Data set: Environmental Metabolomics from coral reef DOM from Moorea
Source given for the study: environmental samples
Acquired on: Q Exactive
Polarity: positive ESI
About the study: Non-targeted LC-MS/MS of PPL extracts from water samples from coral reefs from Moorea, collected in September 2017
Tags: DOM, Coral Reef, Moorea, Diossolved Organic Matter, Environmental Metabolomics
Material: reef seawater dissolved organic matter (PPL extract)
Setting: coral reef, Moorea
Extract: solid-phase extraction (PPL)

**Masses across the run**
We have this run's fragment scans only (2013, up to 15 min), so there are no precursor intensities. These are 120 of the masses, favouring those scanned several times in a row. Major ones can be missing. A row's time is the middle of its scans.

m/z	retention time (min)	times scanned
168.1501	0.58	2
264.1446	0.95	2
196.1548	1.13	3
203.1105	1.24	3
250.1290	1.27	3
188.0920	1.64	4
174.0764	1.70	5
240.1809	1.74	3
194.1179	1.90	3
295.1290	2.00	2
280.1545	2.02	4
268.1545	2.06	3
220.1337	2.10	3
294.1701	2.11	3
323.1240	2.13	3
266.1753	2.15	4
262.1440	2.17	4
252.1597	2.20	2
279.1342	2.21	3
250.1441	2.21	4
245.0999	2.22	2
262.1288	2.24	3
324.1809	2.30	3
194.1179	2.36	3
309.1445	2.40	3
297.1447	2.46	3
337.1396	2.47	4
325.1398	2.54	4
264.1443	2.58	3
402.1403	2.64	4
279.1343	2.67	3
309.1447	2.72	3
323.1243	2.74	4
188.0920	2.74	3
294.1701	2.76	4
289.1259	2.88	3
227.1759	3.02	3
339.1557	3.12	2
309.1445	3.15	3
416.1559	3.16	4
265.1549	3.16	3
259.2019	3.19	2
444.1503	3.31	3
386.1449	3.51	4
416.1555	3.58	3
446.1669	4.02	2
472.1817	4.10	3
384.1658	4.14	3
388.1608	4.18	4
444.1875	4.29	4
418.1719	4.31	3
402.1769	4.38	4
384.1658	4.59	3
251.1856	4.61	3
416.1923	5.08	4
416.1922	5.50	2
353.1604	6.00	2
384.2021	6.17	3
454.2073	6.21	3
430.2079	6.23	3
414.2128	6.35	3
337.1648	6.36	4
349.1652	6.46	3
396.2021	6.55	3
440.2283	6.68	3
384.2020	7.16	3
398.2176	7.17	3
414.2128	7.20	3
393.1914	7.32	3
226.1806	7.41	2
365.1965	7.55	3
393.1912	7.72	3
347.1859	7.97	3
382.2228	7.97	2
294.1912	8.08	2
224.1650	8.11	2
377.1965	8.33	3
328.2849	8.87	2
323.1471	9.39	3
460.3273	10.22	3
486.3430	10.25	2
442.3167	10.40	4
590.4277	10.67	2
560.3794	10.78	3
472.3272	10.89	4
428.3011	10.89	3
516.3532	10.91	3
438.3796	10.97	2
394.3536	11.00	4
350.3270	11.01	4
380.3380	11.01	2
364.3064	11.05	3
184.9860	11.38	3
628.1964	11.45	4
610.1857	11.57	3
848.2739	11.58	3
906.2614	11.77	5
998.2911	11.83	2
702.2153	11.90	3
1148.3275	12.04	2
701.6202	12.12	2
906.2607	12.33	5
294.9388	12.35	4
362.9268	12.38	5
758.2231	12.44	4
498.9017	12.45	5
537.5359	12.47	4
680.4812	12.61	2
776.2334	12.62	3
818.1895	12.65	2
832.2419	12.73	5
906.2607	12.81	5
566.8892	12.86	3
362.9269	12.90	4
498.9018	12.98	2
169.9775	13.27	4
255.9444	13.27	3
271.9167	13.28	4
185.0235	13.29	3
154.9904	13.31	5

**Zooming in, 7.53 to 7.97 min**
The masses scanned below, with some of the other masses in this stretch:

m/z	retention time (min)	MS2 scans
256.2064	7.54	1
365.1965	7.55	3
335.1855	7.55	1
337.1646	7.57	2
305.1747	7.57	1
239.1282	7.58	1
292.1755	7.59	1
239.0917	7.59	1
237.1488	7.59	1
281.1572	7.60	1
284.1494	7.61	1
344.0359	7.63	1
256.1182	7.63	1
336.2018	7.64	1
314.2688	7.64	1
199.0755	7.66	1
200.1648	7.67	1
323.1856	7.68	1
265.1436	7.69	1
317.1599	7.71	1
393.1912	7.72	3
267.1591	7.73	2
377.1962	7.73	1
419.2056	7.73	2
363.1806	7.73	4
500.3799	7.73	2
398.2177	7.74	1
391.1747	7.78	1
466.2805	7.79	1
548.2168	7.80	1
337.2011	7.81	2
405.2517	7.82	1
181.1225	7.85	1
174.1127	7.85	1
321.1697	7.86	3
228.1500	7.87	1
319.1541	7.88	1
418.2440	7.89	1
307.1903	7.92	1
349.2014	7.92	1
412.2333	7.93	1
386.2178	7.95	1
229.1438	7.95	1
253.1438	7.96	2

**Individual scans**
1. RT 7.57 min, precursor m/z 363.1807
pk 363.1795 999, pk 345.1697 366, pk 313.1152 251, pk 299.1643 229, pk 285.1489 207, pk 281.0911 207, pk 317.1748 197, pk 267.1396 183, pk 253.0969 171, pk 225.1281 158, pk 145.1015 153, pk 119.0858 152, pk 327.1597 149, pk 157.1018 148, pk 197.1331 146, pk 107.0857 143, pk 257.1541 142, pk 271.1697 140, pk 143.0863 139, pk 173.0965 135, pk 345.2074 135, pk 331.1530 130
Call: Likely formula C20H26O6 ([M+H]+, ion C20H27O6+).
Annotated peaks: 107.0857 C8H11+ | 119.0858 C9H11+ | 143.0863 C11H11+ | 145.1015 C11H13+ | 157.1018 C12H13+ | 173.0965 C12H13O+ | 197.1331 C15H17+ | 225.1281 C16H17O+ | 257.1541 C17H21O2+ | 271.1697 C18H23O2+ (C2H4O4 lost) | 285.1489 C18H21O3+ (C2H6O3 lost) | 299.1643 C19H23O3+ (CH2O2 + H2O lost) | 317.1748 C19H25O4+ (CH2O2 lost) | 327.1597 C20H23O4+ (2 H2O lost) | 345.1697 C20H25O5+ (H2O lost) | 363.1795 C20H27O6+ (precursor)

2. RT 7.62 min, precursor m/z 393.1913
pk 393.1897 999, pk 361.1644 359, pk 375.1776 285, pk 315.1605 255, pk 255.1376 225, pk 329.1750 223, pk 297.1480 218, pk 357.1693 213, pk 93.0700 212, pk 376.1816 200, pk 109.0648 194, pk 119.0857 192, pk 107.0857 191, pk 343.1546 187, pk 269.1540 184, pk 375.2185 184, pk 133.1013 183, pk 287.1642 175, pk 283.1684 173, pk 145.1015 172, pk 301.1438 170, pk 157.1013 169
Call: Likely formula C21H28O7 ([M+H]+, ion C21H29O7+).
Annotated peaks: 93.0700 C7H9+ | 107.0857 C8H11+ | 109.0648 C7H9O+ | 119.0857 C9H11+ | 133.1013 C10H13+ | 145.1015 C11H13+ | 157.1013 C12H13+ | 255.1376 C17H19O2+ | 269.1540 C18H21O2+ | 287.1642 C18H23O3+ | 297.1480 C19H21O3+ | 301.1438 C18H21O4+ (C3H8O3 lost) | 315.1605 C19H23O4+ (C2H6O3 lost) | 329.1750 C20H25O4+ (CH2O2 + H2O lost) | 343.1546 C20H23O5+ | 357.1693 C21H25O5+ (2 H2O lost) | 361.1644 C20H25O6+ (CH4O lost) | 393.1897 C21H29O7+ (precursor)

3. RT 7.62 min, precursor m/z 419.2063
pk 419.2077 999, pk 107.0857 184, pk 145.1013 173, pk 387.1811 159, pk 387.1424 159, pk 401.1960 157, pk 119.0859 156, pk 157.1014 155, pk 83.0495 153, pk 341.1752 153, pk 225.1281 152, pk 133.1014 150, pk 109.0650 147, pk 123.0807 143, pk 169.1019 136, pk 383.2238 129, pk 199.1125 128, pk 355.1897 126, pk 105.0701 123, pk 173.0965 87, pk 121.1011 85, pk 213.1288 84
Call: Best ion formula, uncertain: C23H31O7+.
Annotated peaks: 83.0495 C5H7O+ | 105.0701 C8H9+ | 107.0857 C8H11+ | 109.0650 C7H9O+ | 119.0859 C9H11+ | 121.1011 C9H13+ | 123.0807 C8H11O+ | 133.1014 C10H13+ | 145.1013 C11H13+ | 157.1014 C12H13+ | 169.1019 C13H13+ | 173.0965 C12H13O+ | 199.1125 C14H15O+ | 225.1281 C16H17O+ | 341.1752 C21H25O4+ (C2H6O3 lost) | 355.1897 C22H27O4+ (CH2O2 + H2O lost) | 387.1811 C22H27O6+ (CH4O lost) | 401.1960 C23H29O6+ (H2O lost) | 419.2077 C23H31O7+ (precursor)

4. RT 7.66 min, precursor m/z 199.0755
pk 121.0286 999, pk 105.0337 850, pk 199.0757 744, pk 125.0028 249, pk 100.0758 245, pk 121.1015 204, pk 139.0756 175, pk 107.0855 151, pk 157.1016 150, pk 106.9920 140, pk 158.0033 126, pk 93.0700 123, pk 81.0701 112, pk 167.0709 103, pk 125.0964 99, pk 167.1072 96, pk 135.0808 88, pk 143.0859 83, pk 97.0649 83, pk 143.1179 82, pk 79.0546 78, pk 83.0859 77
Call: Tentatively 4-Hydroxybenzophenone, O=C(c1ccccc1)c1ccc(O)cc1 (C13H10O2, [M+H]+).
Structure candidates for C13H10O2 [M+H]+, most likely first: 4-Hydroxybenzophenone, O=C(c1ccccc1)c1ccc(O)cc1, p=0.56 | Phenyl benzoate, O=C(Oc1ccccc1)c1ccccc1, p=0.05 | other, p=0.39
Annotated peaks: 79.0546 C6H7+ | 105.0337 C7H5O+ (C6H6O lost) | 121.0286 C7H5O2+ (C6H6 lost) | 143.0859 C11H11+ (C2O2 lost) | 199.0757 C13H11O2+ (precursor)

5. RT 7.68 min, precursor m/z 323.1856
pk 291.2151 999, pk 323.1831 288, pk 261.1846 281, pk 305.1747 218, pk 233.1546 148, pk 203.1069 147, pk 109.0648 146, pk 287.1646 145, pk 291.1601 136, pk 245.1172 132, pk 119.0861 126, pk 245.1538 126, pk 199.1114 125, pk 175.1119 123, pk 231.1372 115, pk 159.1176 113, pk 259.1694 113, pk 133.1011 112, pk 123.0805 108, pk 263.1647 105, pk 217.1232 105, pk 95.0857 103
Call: The ion is C18H27O5+.
Annotated peaks: 95.0857 C7H11+ | 109.0648 C7H9O+ | 119.0861 C9H11+ | 123.0805 C8H11O+ | 133.1011 C10H13+ | 159.1176 C12H15+ | 175.1119 C12H15O+ | 203.1069 C13H15O2+ | 217.1232 C14H17O2+ | 233.1546 C15H21O2+ (C3H6O3 lost) | 245.1172 C15H17O3+ | 245.1538 C16H21O2+ (C2H6O3 lost) | 259.1694 C17H23O2+ (CH2O2 + H2O lost) | 261.1846 C17H25O2+ (CH2O3 lost) | 263.1647 C16H23O3+ (C2H4O2 lost) | 287.1646 C18H23O3+ (2 H2O lost) | 291.1601 C17H23O4+ (CH4O lost) | 305.1747 C18H25O4+ (H2O lost) | 323.1831 C18H27O5+ (precursor)

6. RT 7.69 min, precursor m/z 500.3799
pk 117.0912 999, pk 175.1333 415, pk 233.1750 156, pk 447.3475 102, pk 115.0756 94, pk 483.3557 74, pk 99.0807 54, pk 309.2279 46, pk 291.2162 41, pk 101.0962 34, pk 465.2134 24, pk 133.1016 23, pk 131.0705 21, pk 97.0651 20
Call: Likely PPG (8), CC(O)COC(C)COC(C)COC(C)COC(C)COC(C)COC(C)COC(C)CO (C24H50O9, [M+NH4]+). Class: Organooxygen compounds.
Structure candidates for C24H50O9 [M+NH4]+, most likely first: PPG (8), CC(O)COC(C)COC(C)COC(C)COC(C)COC(C)COC(C)COC(C)CO, p=0.75 | OCCCOCCCOCCCOCCCOCCCOCCCOCCCOCCCO, p=0.05 | CC(O)COC(C)COC(C)COC(C)COCC(C)OCC(C)OCC(C)OCC(C)O, p=0.04 | other, p=0.16
Annotated peaks: 99.0807 C6H11O+ | 115.0756 C6H11O2+ | 117.0912 C6H13O2+ | 175.1333 C9H19O3+ | 233.1750 C12H25O4+ | 309.2279 C15H33O6+

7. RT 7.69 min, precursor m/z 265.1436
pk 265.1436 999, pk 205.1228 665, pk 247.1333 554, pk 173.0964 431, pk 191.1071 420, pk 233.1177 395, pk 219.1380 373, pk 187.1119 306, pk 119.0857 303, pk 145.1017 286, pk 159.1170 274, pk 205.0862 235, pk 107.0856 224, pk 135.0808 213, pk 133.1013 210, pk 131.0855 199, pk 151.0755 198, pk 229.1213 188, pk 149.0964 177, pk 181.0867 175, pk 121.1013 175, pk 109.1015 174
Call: The ion is C15H21O4+.
Annotated peaks: 107.0856 C8H11+ | 109.1015 C8H13+ | 119.0857 C9H11+ | 121.1013 C9H13+ | 131.0855 C10H11+ | 133.1013 C10H13+ | 135.0808 C9H11O+ | 145.1017 C11H13+ | 149.0964 C10H13O+ | 151.0755 C9H11O2+ | 159.1170 C12H15+ | 173.0964 C12H13O+ (C3H8O3 lost) | 181.0867 C10H13O3+ (C5H8O lost) | 187.1119 C13H15O+ (C2H6O3 lost) | 191.1071 C12H15O2+ (C3H6O2 lost) | 205.0862 C12H13O3+ (C3H8O lost) | 205.1228 C13H17O2+ (C2H4O2 lost) | 219.1380 C14H19O2+ (CH2O2 lost) | 233.1177 C14H17O3+ (CH4O lost) | 247.1333 C15H19O3+ (H2O lost) | 265.1436 C15H21O4+ (precursor)

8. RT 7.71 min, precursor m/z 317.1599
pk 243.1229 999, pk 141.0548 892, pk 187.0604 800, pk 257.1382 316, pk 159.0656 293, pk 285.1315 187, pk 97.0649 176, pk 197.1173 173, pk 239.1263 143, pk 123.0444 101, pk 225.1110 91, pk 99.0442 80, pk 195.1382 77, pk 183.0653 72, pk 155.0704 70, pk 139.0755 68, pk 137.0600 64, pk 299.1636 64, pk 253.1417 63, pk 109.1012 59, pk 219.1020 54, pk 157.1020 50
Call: Likely formula C15H24O7 ([M+H]+, ion C15H25O7+).
Annotated peaks: 97.0649 C6H9O+ | 99.0442 C5H7O2+ | 109.1012 C8H13+ | 123.0444 C7H7O2+ | 137.0600 C8H9O2+ | 139.0755 C8H11O2+ | 141.0548 C7H9O3+ | 155.0704 C8H11O3+ | 157.1020 C12H13+ | 159.0656 C7H11O4+ | 183.0653 C9H11O4+ | 187.0604 C8H11O5+ | 195.1382 C12H19O2+ | 197.1173 C11H17O3+ | 219.1020 C13H15O3+ | 243.1229 C12H19O5+ (C3H6O2 lost) | 257.1382 C13H21O5+ (C2H4O2 lost)

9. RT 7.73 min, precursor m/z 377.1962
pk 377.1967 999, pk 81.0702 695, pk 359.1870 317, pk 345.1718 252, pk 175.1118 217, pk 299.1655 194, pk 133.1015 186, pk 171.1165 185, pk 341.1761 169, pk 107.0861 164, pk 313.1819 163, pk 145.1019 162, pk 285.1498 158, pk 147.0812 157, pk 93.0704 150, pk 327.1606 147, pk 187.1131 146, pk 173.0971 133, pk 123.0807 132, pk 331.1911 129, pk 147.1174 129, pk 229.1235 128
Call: Likely formula C21H28O6 ([M+H]+, ion C21H29O6+).
Annotated peaks: 81.0702 C6H9+ | 93.0704 C7H9+ | 107.0861 C8H11+ | 123.0807 C8H11O+ | 133.1015 C10H13+ | 145.1019 C11H13+ | 147.0812 C10H11O+ | 147.1174 C11H15+ | 171.1165 C13H15+ | 173.0971 C12H13O+ | 175.1118 C12H15O+ | 229.1235 C15H17O2+ | 285.1498 C18H21O3+ (C3H8O3 lost) | 299.1655 C19H23O3+ (C2H6O3 lost) | 327.1606 C20H23O4+ | 331.1911 C20H27O4+ (CH2O2 lost) | 341.1761 C21H25O4+ (2 H2O lost) | 359.1870 C21H27O5+ (H2O lost) | 377.1967 C21H29O6+ (precursor)

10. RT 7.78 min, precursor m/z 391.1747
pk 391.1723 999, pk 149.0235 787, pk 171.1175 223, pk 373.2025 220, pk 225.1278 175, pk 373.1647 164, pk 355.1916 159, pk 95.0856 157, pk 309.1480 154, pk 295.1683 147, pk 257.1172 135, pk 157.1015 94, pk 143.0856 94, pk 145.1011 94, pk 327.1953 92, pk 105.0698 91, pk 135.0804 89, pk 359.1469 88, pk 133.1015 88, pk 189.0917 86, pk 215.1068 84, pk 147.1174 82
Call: Precursor loses H2O to 373.1647. Ranked ion formulas (unconfirmed): C21H27O7+, score 0.80. If right, neutral C21H26O7, [M+H]+. Under C21H27O7+: assigned ions: 373.1647 C21H25O6+, 309.1480 C20H21O3+, 257.1172 C16H17O3+, 225.1278 C16H17O+, 215.1068 C14H15O2+, 189.0917 C12H13O2+, 171.1175 C13H15+, 157.1015 C12H13+, 149.0235 C8H5O3+, 147.1174 C11H15+, 145.1011 C11H13+, 143.0856 C11H11+, 135.0804 C9H11O+, 133.1015 C10H13+, 105.0698 C8H9+, 95.0856 C7H11+.

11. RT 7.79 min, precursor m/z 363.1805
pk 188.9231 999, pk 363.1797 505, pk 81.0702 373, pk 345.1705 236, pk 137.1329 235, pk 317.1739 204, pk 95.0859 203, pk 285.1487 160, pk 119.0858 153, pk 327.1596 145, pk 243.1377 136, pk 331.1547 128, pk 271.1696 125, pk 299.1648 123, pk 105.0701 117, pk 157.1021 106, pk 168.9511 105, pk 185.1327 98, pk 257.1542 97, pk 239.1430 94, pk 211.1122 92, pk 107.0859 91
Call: Likely formula C20H26O6 ([M+H]+, ion C20H27O6+).
Annotated peaks: 81.0702 C6H9+ | 95.0859 C7H11+ | 105.0701 C8H9+ | 107.0859 C8H11+ | 119.0858 C9H11+ | 137.1329 C10H17+ | 157.1021 C12H13+ | 185.1327 C14H17+ | 211.1122 C15H15O+ | 239.1430 C17H19O+ | 243.1377 C16H19O2+ | 257.1542 C17H21O2+ | 271.1696 C18H23O2+ (C2H4O4 lost) | 285.1487 C18H21O3+ (C2H6O3 lost) | 299.1648 C19H23O3+ (CH2O2 + H2O lost) | 317.1739 C19H25O4+ (CH2O2 lost) | 327.1596 C20H23O4+ (2 H2O lost) | 331.1547 C19H23O5+ (CH4O lost) | 345.1705 C20H25O5+ (H2O lost) | 363.1797 C20H27O6+ (precursor)

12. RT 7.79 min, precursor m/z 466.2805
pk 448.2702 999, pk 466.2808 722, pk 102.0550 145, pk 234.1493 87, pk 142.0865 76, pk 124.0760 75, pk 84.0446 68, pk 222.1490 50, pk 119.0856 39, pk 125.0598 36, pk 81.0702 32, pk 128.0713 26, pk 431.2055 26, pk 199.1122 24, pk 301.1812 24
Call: Likely formula C25H39NO7 ([M+H]+, ion C25H40NO7+).
Annotated peaks: 84.0446 C4H6NO+ | 102.0550 C4H8NO2+ | 124.0760 C7H10NO+ | 142.0865 C7H12NO2+ | 222.1490 C13H20NO2+ | 234.1493 C14H20NO2+ | 448.2702 C25H38NO6+ (H2O lost) | 466.2808 C25H40NO7+ (precursor)

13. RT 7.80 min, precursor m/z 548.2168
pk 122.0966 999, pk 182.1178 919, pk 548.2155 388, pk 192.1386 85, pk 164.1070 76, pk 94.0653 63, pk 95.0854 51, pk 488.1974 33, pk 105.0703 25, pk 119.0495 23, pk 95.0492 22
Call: By mass alone: 164.1070 C10H14NO+, 122.0966 C8H12N+, 95.0854 C7H11+, 94.0653 C6H8N+.

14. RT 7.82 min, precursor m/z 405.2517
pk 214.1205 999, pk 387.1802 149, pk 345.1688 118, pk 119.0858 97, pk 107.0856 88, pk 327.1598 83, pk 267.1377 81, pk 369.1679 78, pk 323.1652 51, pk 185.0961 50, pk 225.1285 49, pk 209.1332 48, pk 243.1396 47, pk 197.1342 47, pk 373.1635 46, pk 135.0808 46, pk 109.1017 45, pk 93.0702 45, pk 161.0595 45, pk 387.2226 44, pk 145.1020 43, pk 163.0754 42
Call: The ion is C24H34N2NaO2+.
Annotated peaks: 93.0702 C7H9+ | 107.0856 C8H11+ | 109.1017 C8H13+ | 119.0858 C9H11+ | 135.0808 C9H11O+ | 145.1020 C11H13+ | 161.0595 C10H9O2+ | 163.0754 C10H11O2+ | 185.0961 C13H13O+ | 209.1332 C16H17+ | 214.1205 C12H17NNaO+ | 225.1285 C16H17O+ | 267.1377 C18H19O2+

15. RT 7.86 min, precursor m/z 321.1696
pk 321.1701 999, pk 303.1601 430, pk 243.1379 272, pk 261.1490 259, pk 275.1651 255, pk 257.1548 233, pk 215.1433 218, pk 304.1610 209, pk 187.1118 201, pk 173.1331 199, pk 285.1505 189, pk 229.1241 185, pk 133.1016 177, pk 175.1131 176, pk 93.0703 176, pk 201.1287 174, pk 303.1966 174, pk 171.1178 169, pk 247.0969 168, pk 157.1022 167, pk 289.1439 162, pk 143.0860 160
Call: Likely formula C18H24O5 ([M+H]+, ion C18H25O5+).
Annotated peaks: 93.0703 C7H9+ | 133.1016 C10H13+ | 143.0860 C11H11+ | 157.1022 C12H13+ | 171.1178 C13H15+ | 173.1331 C13H17+ | 187.1118 C13H15O+ | 201.1287 C14H17O+ | 215.1433 C15H19O+ | 243.1379 C16H19O2+ (C2H6O3 lost) | 247.0969 C14H15O4+ (C4H10O lost) | 257.1548 C17H21O2+ (CH2O2 + H2O lost) | 261.1490 C16H21O3+ (C2H4O2 lost) | 275.1651 C17H23O3+ (CH2O2 lost) | 289.1439 C17H21O4+ (CH4O lost) | 303.1601 C18H23O4+ (H2O lost) | 321.1701 C18H25O5+ (precursor)

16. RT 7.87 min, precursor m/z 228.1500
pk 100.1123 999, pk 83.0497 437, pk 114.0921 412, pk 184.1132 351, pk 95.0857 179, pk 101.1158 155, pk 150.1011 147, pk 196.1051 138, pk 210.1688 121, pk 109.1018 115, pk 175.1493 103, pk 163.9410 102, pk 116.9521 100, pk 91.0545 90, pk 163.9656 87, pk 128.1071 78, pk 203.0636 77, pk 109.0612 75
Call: Best ion formula, uncertain: C14H18N3+. A better scan would help confirm this.

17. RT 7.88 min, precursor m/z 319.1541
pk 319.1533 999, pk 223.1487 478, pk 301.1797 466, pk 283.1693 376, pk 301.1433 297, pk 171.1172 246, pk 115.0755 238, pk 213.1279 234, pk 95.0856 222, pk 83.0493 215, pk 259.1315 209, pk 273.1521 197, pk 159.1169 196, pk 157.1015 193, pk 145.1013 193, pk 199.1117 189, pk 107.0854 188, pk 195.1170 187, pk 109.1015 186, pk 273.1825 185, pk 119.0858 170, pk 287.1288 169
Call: The ion is C18H23O5+.
Annotated peaks: 83.0493 C5H7O+ | 95.0856 C7H11+ | 107.0854 C8H11+ | 109.1015 C8H13+ | 115.0755 C6H11O2+ | 119.0858 C9H11+ | 145.1013 C11H13+ | 157.1015 C12H13+ | 159.1169 C12H15+ | 171.1172 C13H15+ | 195.1170 C15H15+ | 199.1117 C14H15O+ | 213.1279 C15H17O+ | 223.1487 C17H19+ (CH4O5 lost) | 287.1288 C17H19O4+ (CH4O lost) | 301.1433 C18H21O4+ (H2O lost) | 319.1533 C18H23O5+ (precursor)

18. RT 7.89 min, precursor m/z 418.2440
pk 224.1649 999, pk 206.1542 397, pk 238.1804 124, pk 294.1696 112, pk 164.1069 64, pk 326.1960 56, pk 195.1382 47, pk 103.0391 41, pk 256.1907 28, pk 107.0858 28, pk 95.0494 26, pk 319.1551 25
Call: Best ion formula, uncertain: C20H36NO8+.
Annotated peaks: 103.0391 C4H7O3+ | 164.1069 C10H14NO+ | 195.1382 C12H19O2+ | 206.1542 C13H20NO+ | 224.1649 C13H22NO2+ | 238.1804 C14H24NO2+ | 326.1960 C17H28NO5+ (C3H8O3 lost)

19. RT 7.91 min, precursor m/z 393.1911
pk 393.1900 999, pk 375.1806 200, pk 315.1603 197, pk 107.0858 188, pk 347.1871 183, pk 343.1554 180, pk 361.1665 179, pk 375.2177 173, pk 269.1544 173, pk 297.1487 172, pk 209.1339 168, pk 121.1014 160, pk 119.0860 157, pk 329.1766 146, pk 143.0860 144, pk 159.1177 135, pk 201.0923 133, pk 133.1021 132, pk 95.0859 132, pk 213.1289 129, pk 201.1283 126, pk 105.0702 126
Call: Likely formula C21H28O7 ([M+H]+, ion C21H29O7+). Class: Prenol lipids.
Annotated peaks: 95.0859 C7H11+ | 105.0702 C8H9+ | 107.0858 C8H11+ | 119.0860 C9H11+ | 121.1014 C9H13+ | 133.1021 C10H13+ | 143.0860 C11H11+ | 159.1177 C12H15+ | 201.0923 C13H13O2+ | 201.1283 C14H17O+ | 269.1544 C18H21O2+ | 297.1487 C19H21O3+ | 315.1603 C19H23O4+ (C2H6O3 lost) | 343.1554 C20H23O5+ | 347.1871 C20H27O5+ (CH2O2 lost) | 361.1665 C20H25O6+ (CH4O lost) | 375.1806 C21H27O6+ (H2O lost) | 393.1900 C21H29O7+ (precursor)

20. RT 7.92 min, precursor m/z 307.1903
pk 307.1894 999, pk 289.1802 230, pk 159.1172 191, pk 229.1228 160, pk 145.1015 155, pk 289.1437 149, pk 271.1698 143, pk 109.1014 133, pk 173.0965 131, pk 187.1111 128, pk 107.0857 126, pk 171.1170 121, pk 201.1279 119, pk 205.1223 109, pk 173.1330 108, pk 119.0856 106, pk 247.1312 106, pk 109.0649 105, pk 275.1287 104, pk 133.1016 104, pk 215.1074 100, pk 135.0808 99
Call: The ion is C18H27O4+.
Annotated peaks: 107.0857 C8H11+ | 109.0649 C7H9O+ | 109.1014 C8H13+ | 119.0856 C9H11+ | 133.1016 C10H13+ | 135.0808 C9H11O+ | 145.1015 C11H13+ | 159.1172 C12H15+ | 171.1170 C13H15+ | 173.0965 C12H13O+ | 173.1330 C13H17+ | 187.1111 C13H15O+ | 201.1279 C14H17O+ | 205.1223 C13H17O2+ | 229.1228 C15H17O2+ | 271.1698 C18H23O2+ (2 H2O lost) | 289.1802 C18H25O3+ (H2O lost) | 307.1894 C18H27O4+ (precursor)

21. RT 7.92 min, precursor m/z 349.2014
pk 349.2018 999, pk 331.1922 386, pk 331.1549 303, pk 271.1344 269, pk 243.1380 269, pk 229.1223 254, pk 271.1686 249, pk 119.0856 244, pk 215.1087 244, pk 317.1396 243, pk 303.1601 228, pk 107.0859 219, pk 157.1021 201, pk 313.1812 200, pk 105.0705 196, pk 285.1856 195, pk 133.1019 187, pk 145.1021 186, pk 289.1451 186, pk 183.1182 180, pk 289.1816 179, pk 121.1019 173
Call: Likely formula C20H28O5 ([M+H]+, ion C20H29O5+).
Structure candidates for C20H28O5 [M+H]+, most likely first: Tricholomalide B, C=C(CO)C1(O)C=C2C(=O)CC(C(C)C)C2(C)CC2OC(=O)CC21C, p=0.06 | Tricholomalide A, C=C1COC2C3C(=O)CC(C(C)C)C3(C)CC3OC(=O)CC3(C)C12O, p=0.05 | other, p=0.89
Annotated peaks: 105.0705 C8H9+ | 107.0859 C8H11+ | 119.0856 C9H11+ | 121.1019 C9H13+ | 133.1019 C10H13+ | 145.1021 C11H13+ | 157.1021 C12H13+ | 229.1223 C15H17O2+ | 243.1380 C16H19O2+ | 271.1344 C17H19O3+ | 271.1686 C18H23O2+ (C2H6O3 lost) | 285.1856 C19H25O2+ (CH2O2 + H2O lost) | 289.1451 C17H21O4+ (C3H8O lost) | 303.1601 C18H23O4+ (C2H6O lost) | 313.1812 C20H25O3+ (2 H2O lost) | 331.1922 C20H27O4+ (H2O lost) | 349.2018 C20H29O5+ (precursor)

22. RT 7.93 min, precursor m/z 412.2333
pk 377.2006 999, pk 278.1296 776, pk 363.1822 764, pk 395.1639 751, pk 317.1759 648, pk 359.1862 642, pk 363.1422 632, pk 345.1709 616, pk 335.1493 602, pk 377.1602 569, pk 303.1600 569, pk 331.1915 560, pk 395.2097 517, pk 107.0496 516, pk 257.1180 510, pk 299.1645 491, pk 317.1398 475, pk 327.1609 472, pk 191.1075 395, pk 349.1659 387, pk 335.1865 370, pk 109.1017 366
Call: Likely formula C21H30O7 ([M+NH4]+, ion C21H34NO7+).
Annotated peaks: 107.0496 C7H7O+ | 109.1017 C8H13+ | 191.1075 C12H15O2+ | 278.1296 C19H18O2+• | 299.1645 C19H23O3+ | 303.1600 C18H23O4+ | 317.1398 C18H21O5+ | 317.1759 C19H25O4+ | 327.1609 C20H23O4+ | 331.1915 C20H27O4+ | 335.1493 C18H23O6+ | 335.1865 C19H27O5+ (C2H7NO2 lost) | 345.1709 C20H25O5+ | 349.1659 C19H25O6+ | 359.1862 C21H27O5+ (2 H2O + NH3 lost) | 363.1822 C20H27O6+

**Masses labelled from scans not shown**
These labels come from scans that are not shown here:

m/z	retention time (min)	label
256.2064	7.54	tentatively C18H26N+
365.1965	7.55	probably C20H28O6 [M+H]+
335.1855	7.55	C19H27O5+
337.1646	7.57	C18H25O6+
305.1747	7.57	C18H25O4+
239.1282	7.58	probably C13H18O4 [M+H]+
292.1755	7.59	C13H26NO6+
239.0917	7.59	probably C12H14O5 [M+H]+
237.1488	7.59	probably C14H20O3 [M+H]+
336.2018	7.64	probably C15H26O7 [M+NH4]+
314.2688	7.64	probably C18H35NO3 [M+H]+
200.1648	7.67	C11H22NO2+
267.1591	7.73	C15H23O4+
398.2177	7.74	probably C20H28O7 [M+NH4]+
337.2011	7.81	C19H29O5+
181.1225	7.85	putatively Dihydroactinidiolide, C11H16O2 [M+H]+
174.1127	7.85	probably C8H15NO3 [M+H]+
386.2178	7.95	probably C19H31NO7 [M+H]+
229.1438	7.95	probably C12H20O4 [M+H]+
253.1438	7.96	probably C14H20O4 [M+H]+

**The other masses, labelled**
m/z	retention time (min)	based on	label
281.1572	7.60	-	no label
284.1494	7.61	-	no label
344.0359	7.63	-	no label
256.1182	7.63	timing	probably [M+NH4]+ of the molecule that gives 239.0917 (C12H14O5)
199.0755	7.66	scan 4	tentatively 4-Hydroxybenzophenone, C13H10O2 [M+H]+, usually a lab contaminant
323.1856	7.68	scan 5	C18H27O5+
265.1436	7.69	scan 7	C15H21O4+
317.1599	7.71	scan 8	probably C15H24O7 [M+H]+
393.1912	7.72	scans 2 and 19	probably C21H28O7 [M+H]+
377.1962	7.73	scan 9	probably C21H28O6 [M+H]+
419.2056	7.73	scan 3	tentatively C23H31O7+
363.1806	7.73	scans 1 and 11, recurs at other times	probably C20H26O6 [M+H]+ (perhaps background, or a peak's tail)
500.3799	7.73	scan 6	likely PPG (8), C24H50O9 [M+NH4]+, usually a lab contaminant
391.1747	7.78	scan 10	no label
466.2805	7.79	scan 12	probably C25H39NO7 [M+H]+
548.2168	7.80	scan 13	no label
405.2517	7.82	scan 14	C24H34N2NaO2+
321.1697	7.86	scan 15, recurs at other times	probably C18H24O5 [M+H]+ (perhaps background, or a peak's tail)
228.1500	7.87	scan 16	tentatively C14H18N3+
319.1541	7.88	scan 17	C18H23O5+
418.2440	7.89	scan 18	tentatively C20H36NO8+
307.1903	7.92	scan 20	C18H27O4+
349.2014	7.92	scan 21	probably C20H28O5 [M+H]+
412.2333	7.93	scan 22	probably C21H30O7 [M+NH4]+

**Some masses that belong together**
- At 7.59 min, 2 masses probably come from one molecule, C12H14O5: 239.0917 [M+H]+ and 256.1182 [M+NH4]+.